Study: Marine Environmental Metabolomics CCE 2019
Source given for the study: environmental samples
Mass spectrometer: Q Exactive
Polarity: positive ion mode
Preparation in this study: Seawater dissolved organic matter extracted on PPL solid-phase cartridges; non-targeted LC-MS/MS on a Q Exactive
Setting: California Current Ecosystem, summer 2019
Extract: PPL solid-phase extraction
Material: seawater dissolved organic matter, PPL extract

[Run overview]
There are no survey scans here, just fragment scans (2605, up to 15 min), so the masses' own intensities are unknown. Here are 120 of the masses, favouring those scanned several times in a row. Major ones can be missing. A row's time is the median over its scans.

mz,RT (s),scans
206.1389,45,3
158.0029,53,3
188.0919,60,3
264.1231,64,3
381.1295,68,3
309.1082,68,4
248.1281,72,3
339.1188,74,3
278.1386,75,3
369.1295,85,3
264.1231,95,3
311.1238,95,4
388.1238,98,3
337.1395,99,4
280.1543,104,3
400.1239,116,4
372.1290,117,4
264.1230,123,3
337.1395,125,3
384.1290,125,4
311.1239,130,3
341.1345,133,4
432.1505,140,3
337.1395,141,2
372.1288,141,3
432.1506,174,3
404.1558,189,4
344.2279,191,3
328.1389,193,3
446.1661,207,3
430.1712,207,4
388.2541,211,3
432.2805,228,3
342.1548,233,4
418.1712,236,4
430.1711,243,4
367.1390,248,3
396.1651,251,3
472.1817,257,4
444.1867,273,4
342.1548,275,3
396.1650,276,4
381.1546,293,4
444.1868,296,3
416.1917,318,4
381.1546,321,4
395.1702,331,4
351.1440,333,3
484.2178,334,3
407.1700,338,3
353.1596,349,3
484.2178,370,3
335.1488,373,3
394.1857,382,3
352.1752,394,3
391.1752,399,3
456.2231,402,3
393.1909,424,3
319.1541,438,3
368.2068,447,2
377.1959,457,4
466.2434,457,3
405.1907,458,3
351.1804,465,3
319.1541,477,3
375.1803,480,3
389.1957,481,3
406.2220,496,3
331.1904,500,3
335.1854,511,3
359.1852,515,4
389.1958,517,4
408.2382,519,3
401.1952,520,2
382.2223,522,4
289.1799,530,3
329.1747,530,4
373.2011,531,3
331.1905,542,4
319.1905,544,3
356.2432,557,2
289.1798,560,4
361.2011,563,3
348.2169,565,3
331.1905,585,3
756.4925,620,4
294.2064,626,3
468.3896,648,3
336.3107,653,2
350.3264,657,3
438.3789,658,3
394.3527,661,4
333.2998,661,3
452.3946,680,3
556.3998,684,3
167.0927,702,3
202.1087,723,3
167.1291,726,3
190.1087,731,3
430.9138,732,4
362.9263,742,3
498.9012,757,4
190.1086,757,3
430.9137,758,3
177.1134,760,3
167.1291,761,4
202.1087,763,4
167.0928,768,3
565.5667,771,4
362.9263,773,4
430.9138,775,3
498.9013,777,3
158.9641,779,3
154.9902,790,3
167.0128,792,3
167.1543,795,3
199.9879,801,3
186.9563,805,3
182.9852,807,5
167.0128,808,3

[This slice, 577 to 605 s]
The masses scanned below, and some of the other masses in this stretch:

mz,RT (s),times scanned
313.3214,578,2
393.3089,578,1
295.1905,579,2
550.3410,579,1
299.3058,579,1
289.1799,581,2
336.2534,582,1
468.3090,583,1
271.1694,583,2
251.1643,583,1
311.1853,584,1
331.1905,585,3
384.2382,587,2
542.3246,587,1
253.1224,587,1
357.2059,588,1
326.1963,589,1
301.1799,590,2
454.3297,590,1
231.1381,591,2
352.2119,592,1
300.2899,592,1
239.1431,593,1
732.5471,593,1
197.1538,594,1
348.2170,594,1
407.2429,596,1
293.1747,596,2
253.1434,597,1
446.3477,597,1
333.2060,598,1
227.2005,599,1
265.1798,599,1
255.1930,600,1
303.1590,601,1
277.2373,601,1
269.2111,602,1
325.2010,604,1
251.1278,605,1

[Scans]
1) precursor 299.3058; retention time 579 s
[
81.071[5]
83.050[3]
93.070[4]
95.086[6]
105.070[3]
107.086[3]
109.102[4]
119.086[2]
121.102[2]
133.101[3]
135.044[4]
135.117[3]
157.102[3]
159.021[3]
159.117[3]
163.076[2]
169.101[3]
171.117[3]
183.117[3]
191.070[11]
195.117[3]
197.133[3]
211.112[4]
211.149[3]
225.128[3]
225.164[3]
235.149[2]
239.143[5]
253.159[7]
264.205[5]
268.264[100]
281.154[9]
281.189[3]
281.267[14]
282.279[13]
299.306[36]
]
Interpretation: Ion C18H39N2O+, likely [M+H]+ of C18H38N2O; structure open. Confidence 0.92.
Assigned peaks: 299.306 C18H39N2O+ (precursor); 282.279 C18H36NO+; 268.264 C17H34NO+; 95.086 C7H11+; 81.071 C6H9+

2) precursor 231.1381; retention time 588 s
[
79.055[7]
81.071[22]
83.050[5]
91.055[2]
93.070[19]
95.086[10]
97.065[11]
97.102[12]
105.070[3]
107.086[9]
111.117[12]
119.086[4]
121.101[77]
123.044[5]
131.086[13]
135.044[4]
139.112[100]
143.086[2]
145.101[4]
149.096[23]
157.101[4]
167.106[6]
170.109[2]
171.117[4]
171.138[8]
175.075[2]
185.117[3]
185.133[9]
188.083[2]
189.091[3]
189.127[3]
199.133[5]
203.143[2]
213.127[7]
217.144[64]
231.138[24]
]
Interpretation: Ion formula C15H19O2+; adduct and structure open. Confidence 1.00.
Assigned peaks: 231.138 C15H19O2+ (precursor); 213.127 C15H17O+; 185.133 C14H17+; 171.117 C13H15+; 167.106 C10H15O2+; 149.096 C10H13O+; 145.101 C11H13+; 139.112 C9H15O+; 135.044 C8H7O2+; 131.086 C10H11+; 123.044 C7H7O2+; 121.101 C9H13+; 119.086 C9H11+; 111.117 C8H15+; 107.086 C8H11+; 97.102 C7H13+; 97.065 C6H9O+; 95.086 C7H11+; 93.070 C7H9+; 83.050 C5H7O+; 81.071 C6H9+; 79.055 C6H7+

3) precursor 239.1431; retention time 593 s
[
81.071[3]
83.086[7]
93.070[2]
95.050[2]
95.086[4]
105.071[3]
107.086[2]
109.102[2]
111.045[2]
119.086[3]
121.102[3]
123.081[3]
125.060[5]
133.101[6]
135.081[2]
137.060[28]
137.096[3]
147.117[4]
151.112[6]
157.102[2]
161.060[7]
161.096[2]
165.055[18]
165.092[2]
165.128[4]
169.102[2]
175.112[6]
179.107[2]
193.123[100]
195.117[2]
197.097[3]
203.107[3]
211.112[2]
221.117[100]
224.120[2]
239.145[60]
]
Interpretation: Tentative composition C17H19O+. This scan alone may not settle the call. Much of the strong signal is not assigned to this ion.

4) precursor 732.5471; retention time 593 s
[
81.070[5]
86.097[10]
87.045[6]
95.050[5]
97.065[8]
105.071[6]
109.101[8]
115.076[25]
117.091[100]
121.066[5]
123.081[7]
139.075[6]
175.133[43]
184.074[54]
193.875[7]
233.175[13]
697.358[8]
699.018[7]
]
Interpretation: Small ions: 123.081 C8H11O+, 121.066 C8H9O+, 117.091 C6H13O2+, 115.076 C6H11O2+, 109.101 C8H13+, 97.065 C6H9O+, 87.045 C4H7O2+, 86.097 C5H12N+, 81.070 C6H9+. Formula: undetermined. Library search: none.

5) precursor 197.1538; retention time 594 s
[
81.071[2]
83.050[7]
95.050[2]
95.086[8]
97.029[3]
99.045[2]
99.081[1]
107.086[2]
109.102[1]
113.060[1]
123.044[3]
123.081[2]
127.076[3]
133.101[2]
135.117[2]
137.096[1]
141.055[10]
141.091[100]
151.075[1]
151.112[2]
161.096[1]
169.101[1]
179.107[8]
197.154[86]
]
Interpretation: Ion C12H21O2+, likely [M+H]+ of C12H20O2; structure open. Confidence 0.89.
Assigned peaks: 197.154 C12H21O2+ (precursor); 141.091 C8H13O2+; 95.086 C7H11+; 83.050 C5H7O+

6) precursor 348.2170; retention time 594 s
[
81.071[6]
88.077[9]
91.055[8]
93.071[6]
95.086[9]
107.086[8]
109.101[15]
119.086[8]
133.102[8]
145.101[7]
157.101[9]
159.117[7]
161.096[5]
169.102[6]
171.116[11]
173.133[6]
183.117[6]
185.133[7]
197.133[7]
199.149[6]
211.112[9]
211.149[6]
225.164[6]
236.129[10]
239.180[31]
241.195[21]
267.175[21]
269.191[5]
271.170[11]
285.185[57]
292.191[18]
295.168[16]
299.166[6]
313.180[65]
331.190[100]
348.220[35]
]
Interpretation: Ion C20H30NO4+, likely [M+NH4]+ of C20H26O4; structure open.

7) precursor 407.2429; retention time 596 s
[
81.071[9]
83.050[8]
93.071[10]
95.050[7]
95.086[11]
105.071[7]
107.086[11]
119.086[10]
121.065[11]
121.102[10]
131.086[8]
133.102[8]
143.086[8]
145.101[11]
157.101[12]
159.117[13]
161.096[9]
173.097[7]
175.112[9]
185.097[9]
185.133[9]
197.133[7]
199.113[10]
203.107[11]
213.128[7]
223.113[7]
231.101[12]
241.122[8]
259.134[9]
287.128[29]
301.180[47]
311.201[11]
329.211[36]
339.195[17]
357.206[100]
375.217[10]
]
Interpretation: Ion C23H35O6+, likely [M+H]+ of C23H34O6; structure open. Confidence 0.90.
Assigned peaks: 375.217 C22H31O5+; 329.211 C21H29O3+; 311.201 C21H27O2+; 301.180 C19H25O3+; 259.134 C16H19O3+; 223.113 C16H15O+; 213.128 C15H17O+; 203.107 C13H15O2+; 199.113 C14H15O+; 197.133 C15H17+; 185.133 C14H17+; 185.097 C13H13O+; 175.112 C12H15O+; 173.097 C12H13O+; 161.096 C11H13O+; 159.117 C12H15+; 157.101 C12H13+; 145.101 C11H13+; 143.086 C11H11+; 133.102 C10H13+; 131.086 C10H11+; 121.102 C9H13+; 121.065 C8H9O+; 119.086 C9H11+; 107.086 C8H11+; 105.071 C8H9+; 95.086 C7H11+; 95.050 C6H7O+; 93.071 C7H9+; 83.050 C5H7O+; 81.071 C6H9+

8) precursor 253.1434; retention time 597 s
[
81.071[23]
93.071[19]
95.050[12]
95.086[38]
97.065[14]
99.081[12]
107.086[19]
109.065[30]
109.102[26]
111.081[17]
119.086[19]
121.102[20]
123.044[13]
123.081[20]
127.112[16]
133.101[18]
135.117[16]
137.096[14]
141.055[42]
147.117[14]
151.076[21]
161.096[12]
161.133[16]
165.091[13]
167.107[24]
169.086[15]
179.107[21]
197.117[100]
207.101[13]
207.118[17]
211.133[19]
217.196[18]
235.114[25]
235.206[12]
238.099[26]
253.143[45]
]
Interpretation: Ion C14H21O4+, likely [M+H]+ of C14H20O4; structure open. Confidence 0.83.
Assigned peaks: 253.143 C14H21O4+ (precursor); 211.133 C12H19O3+; 197.117 C11H17O3+; 179.107 C11H15O2+; 169.086 C9H13O3+; 167.107 C10H15O2+; 165.091 C10H13O2+; 161.133 C12H17+; 161.096 C11H13O+; 151.076 C9H11O2+; 147.117 C11H15+; 141.055 C7H9O3+; 137.096 C9H13O+; 135.117 C10H15+; 133.101 C10H13+; 127.112 C8H15O+; 123.081 C8H11O+; 123.044 C7H7O2+; 121.102 C9H13+; 119.086 C9H11+; 111.081 C7H11O+; 109.102 C8H13+; 109.065 C7H9O+; 107.086 C8H11+; 99.081 C6H11O+; 97.065 C6H9O+; 95.086 C7H11+; 95.050 C6H7O+; 93.071 C7H9+; 81.071 C6H9+

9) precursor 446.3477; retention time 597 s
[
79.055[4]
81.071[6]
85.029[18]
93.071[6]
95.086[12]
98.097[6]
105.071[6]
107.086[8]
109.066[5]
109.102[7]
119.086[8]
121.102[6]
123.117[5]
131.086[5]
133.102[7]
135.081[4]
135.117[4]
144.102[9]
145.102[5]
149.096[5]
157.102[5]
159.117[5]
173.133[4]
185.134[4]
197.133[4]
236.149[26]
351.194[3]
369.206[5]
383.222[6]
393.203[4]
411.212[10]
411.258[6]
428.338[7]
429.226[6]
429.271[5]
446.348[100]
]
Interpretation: Ion C24H48NO6+, likely [M+H]+ of C24H47NO6; structure open. Confidence 0.81.
Assigned peaks: 446.348 C24H48NO6+ (precursor); 428.338 C24H46NO5+; 236.149 C10H22NO5+; 197.133 C15H17+; 185.134 C14H17+; 173.133 C13H17+; 159.117 C12H15+; 157.102 C12H13+; 149.096 C10H13O+; 145.102 C11H13+; 144.102 C7H14NO2+; 135.117 C10H15+; 135.081 C9H11O+; 133.102 C10H13+; 131.086 C10H11+; 123.117 C9H15+; 121.102 C9H13+; 119.086 C9H11+; 109.102 C8H13+; 109.066 C7H9O+; 107.086 C8H11+; 105.071 C8H9+; 98.097 C6H12N+; 95.086 C7H11+; 93.071 C7H9+; 85.029 C4H5O2+; 81.071 C6H9+; 79.055 C6H7+

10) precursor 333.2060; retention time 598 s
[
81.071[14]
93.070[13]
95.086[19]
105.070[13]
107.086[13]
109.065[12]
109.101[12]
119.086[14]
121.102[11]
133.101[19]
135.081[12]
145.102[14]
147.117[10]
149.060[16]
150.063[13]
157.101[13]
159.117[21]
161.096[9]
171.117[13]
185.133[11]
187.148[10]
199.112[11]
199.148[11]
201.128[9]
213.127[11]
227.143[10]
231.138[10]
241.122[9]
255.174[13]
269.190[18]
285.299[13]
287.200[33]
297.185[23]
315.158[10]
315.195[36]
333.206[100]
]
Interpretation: Ion C20H29O4+, likely [M+H]+ of C20H28O4; structure open. Confidence 0.71.
Assigned peaks: 333.206 C20H29O4+ (precursor); 269.190 C19H25O+; 231.138 C15H19O2+; 213.127 C15H17O+; 201.128 C14H17O+; 199.148 C15H19+; 199.112 C14H15O+; 187.148 C14H19+; 185.133 C14H17+; 171.117 C13H15+; 161.096 C11H13O+; 159.117 C12H15+; 157.101 C12H13+; 149.060 C9H9O2+; 147.117 C11H15+; 145.102 C11H13+; 135.081 C9H11O+; 133.101 C10H13+; 121.102 C9H13+; 119.086 C9H11+; 109.101 C8H13+; 109.065 C7H9O+; 107.086 C8H11+; 105.070 C8H9+; 95.086 C7H11+; 93.070 C7H9+; 81.071 C6H9+

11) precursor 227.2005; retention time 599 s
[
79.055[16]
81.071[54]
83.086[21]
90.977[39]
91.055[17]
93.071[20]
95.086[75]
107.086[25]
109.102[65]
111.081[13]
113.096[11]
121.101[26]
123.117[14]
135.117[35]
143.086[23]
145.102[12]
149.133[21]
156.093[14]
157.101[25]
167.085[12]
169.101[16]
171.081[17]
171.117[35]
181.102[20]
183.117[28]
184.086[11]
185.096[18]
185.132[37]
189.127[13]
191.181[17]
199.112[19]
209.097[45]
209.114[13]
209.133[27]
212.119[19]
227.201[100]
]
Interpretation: Ion formula C14H27O2+; adduct and structure open. This scan alone may not settle the call.

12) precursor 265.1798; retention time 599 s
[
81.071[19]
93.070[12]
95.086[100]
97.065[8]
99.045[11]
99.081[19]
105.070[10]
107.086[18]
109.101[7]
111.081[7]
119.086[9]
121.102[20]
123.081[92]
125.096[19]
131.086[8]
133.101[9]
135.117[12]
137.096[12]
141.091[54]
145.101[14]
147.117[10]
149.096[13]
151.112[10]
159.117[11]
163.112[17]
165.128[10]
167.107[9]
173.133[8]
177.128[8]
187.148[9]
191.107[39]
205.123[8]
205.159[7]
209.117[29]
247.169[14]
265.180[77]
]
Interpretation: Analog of 1,7,7-Trimethyl-1,2,3,3a,5a,6,7,8-Octahydrocyclopenta[c]pentalene-4-Carboxylic Acid (CC1CCC2C(C(=O)O)=CC3CC(C)(C)CC132); mass difference +30.0106, +CH2O. (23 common, 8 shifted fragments) That gives C16H24O3 ([M+H]+). The link is tentative.
Assigned peaks: 265.180 C16H25O3+ (precursor); 205.159 C14H21O+; 205.123 C13H17O2+; 191.107 C12H15O2+; 177.128 C12H17O+; 167.107 C10H15O2+; 165.128 C11H17O+; 163.112 C11H15O+; 159.117 C12H15+; 151.112 C10H15O+; 149.096 C10H13O+; 147.117 C11H15+; 145.101 C11H13+; 141.091 C8H13O2+; 137.096 C9H13O+; 135.117 C10H15+; 133.101 C10H13+; 131.086 C10H11+; 125.096 C8H13O+; 123.081 C8H11O+; 121.102 C9H13+; 119.086 C9H11+; 111.081 C7H11O+; 109.101 C8H13+; 107.086 C8H11+; 105.070 C8H9+; 99.081 C6H11O+; 97.065 C6H9O+; 95.086 C7H11+; 93.070 C7H9+; 81.071 C6H9+

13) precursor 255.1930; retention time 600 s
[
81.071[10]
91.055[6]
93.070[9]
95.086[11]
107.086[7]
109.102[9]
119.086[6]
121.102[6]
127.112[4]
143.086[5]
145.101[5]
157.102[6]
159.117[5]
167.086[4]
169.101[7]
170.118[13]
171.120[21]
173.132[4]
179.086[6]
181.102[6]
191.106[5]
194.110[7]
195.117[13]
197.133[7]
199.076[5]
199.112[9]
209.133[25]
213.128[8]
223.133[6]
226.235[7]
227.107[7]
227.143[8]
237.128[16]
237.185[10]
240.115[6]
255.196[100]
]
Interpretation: Tentative composition C15H27O3+.

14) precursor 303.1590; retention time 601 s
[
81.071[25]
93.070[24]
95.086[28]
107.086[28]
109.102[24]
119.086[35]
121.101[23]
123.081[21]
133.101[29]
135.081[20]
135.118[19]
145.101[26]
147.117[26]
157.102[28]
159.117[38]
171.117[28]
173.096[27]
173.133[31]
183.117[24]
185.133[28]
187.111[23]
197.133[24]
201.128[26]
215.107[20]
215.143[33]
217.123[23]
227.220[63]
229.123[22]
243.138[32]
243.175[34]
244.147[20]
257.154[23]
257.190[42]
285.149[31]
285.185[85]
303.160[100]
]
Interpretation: Tentative composition C18H23O4+. Confidence 0.84.
Assigned peaks: 303.160 C18H23O4+ (precursor); 285.149 C18H21O3+; 257.154 C17H21O2+; 244.147 C16H20O2+•; 243.138 C16H19O2+; 229.123 C15H17O2+; 217.123 C14H17O2+; 215.143 C15H19O+; 215.107 C14H15O2+; 201.128 C14H17O+; 197.133 C15H17+; 185.133 C14H17+; 183.117 C14H15+; 173.133 C13H17+; 173.096 C12H13O+; 171.117 C13H15+; 159.117 C12H15+; 157.102 C12H13+; 147.117 C11H15+; 145.101 C11H13+; 135.118 C10H15+; 135.081 C9H11O+; 133.101 C10H13+; 123.081 C8H11O+; 121.101 C9H13+; 119.086 C9H11+; 109.102 C8H13+; 107.086 C8H11+; 95.086 C7H11+; 93.070 C7H9+; 81.071 C6H9+

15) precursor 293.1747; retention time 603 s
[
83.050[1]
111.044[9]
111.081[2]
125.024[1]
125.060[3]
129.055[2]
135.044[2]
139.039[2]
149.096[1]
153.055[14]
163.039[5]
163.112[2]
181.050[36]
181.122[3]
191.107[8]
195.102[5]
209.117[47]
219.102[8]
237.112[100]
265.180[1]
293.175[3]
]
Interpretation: Ion C17H25O4+, likely [M+H]+ of C17H24O4; structure open. Confidence 0.84.
Assigned peaks: 293.175 C17H25O4+ (precursor); 237.112 C13H17O4+; 219.102 C13H15O3+; 209.117 C12H17O3+; 195.102 C11H15O3+; 191.107 C12H15O2+; 181.050 C9H9O4+; 163.039 C9H7O3+; 153.055 C8H9O3+; 111.044 C6H7O2+

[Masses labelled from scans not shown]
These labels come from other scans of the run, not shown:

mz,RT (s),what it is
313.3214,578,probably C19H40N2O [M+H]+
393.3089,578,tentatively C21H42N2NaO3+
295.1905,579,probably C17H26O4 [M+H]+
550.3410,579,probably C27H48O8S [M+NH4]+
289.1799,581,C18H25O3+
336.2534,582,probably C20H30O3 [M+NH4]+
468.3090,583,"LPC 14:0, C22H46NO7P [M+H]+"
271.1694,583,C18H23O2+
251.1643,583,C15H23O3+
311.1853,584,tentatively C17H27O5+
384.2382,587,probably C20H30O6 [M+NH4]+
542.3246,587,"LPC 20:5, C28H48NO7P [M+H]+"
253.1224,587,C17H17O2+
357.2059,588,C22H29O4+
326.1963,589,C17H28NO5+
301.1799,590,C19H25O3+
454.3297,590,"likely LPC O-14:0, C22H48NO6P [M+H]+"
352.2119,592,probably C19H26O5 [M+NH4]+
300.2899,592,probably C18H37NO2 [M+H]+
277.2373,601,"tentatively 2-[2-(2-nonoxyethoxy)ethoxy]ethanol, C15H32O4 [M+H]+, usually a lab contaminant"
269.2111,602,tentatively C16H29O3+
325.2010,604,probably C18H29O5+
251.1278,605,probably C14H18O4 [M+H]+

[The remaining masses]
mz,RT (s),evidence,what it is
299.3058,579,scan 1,probably C18H38N2O [M+H]+
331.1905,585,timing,probably [M+H-2H2O]+ of the molecule that gives 384.2382 (C20H30O6)
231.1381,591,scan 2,C15H19O2+
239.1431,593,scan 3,tentatively C17H19O+ (the spectrum may be mixed)
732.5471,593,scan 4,not assigned
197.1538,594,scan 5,probably C12H20O2 [M+H]+
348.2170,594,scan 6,probably C20H26O4 [M+NH4]+
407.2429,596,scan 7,probably C23H34O6 [M+H]+
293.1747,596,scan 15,probably C17H24O4 [M+H]+
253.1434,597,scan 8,probably C14H20O4 [M+H]+
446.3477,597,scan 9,probably C24H47NO6 [M+H]+
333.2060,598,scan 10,probably C20H28O4 [M+H]+
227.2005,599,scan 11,probably C14H27O2+
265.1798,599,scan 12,probably C16H24O3 [M+H]+
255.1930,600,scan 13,tentatively C15H27O3+
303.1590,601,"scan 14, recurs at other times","tentatively C18H23O4+ (perhaps background, or a peak's tail)"

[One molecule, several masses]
- At 587 s, 2 masses probably come from one molecule, C20H30O6: 384.2382 [M+NH4]+ and 331.1905 [M+H-2H2O]+.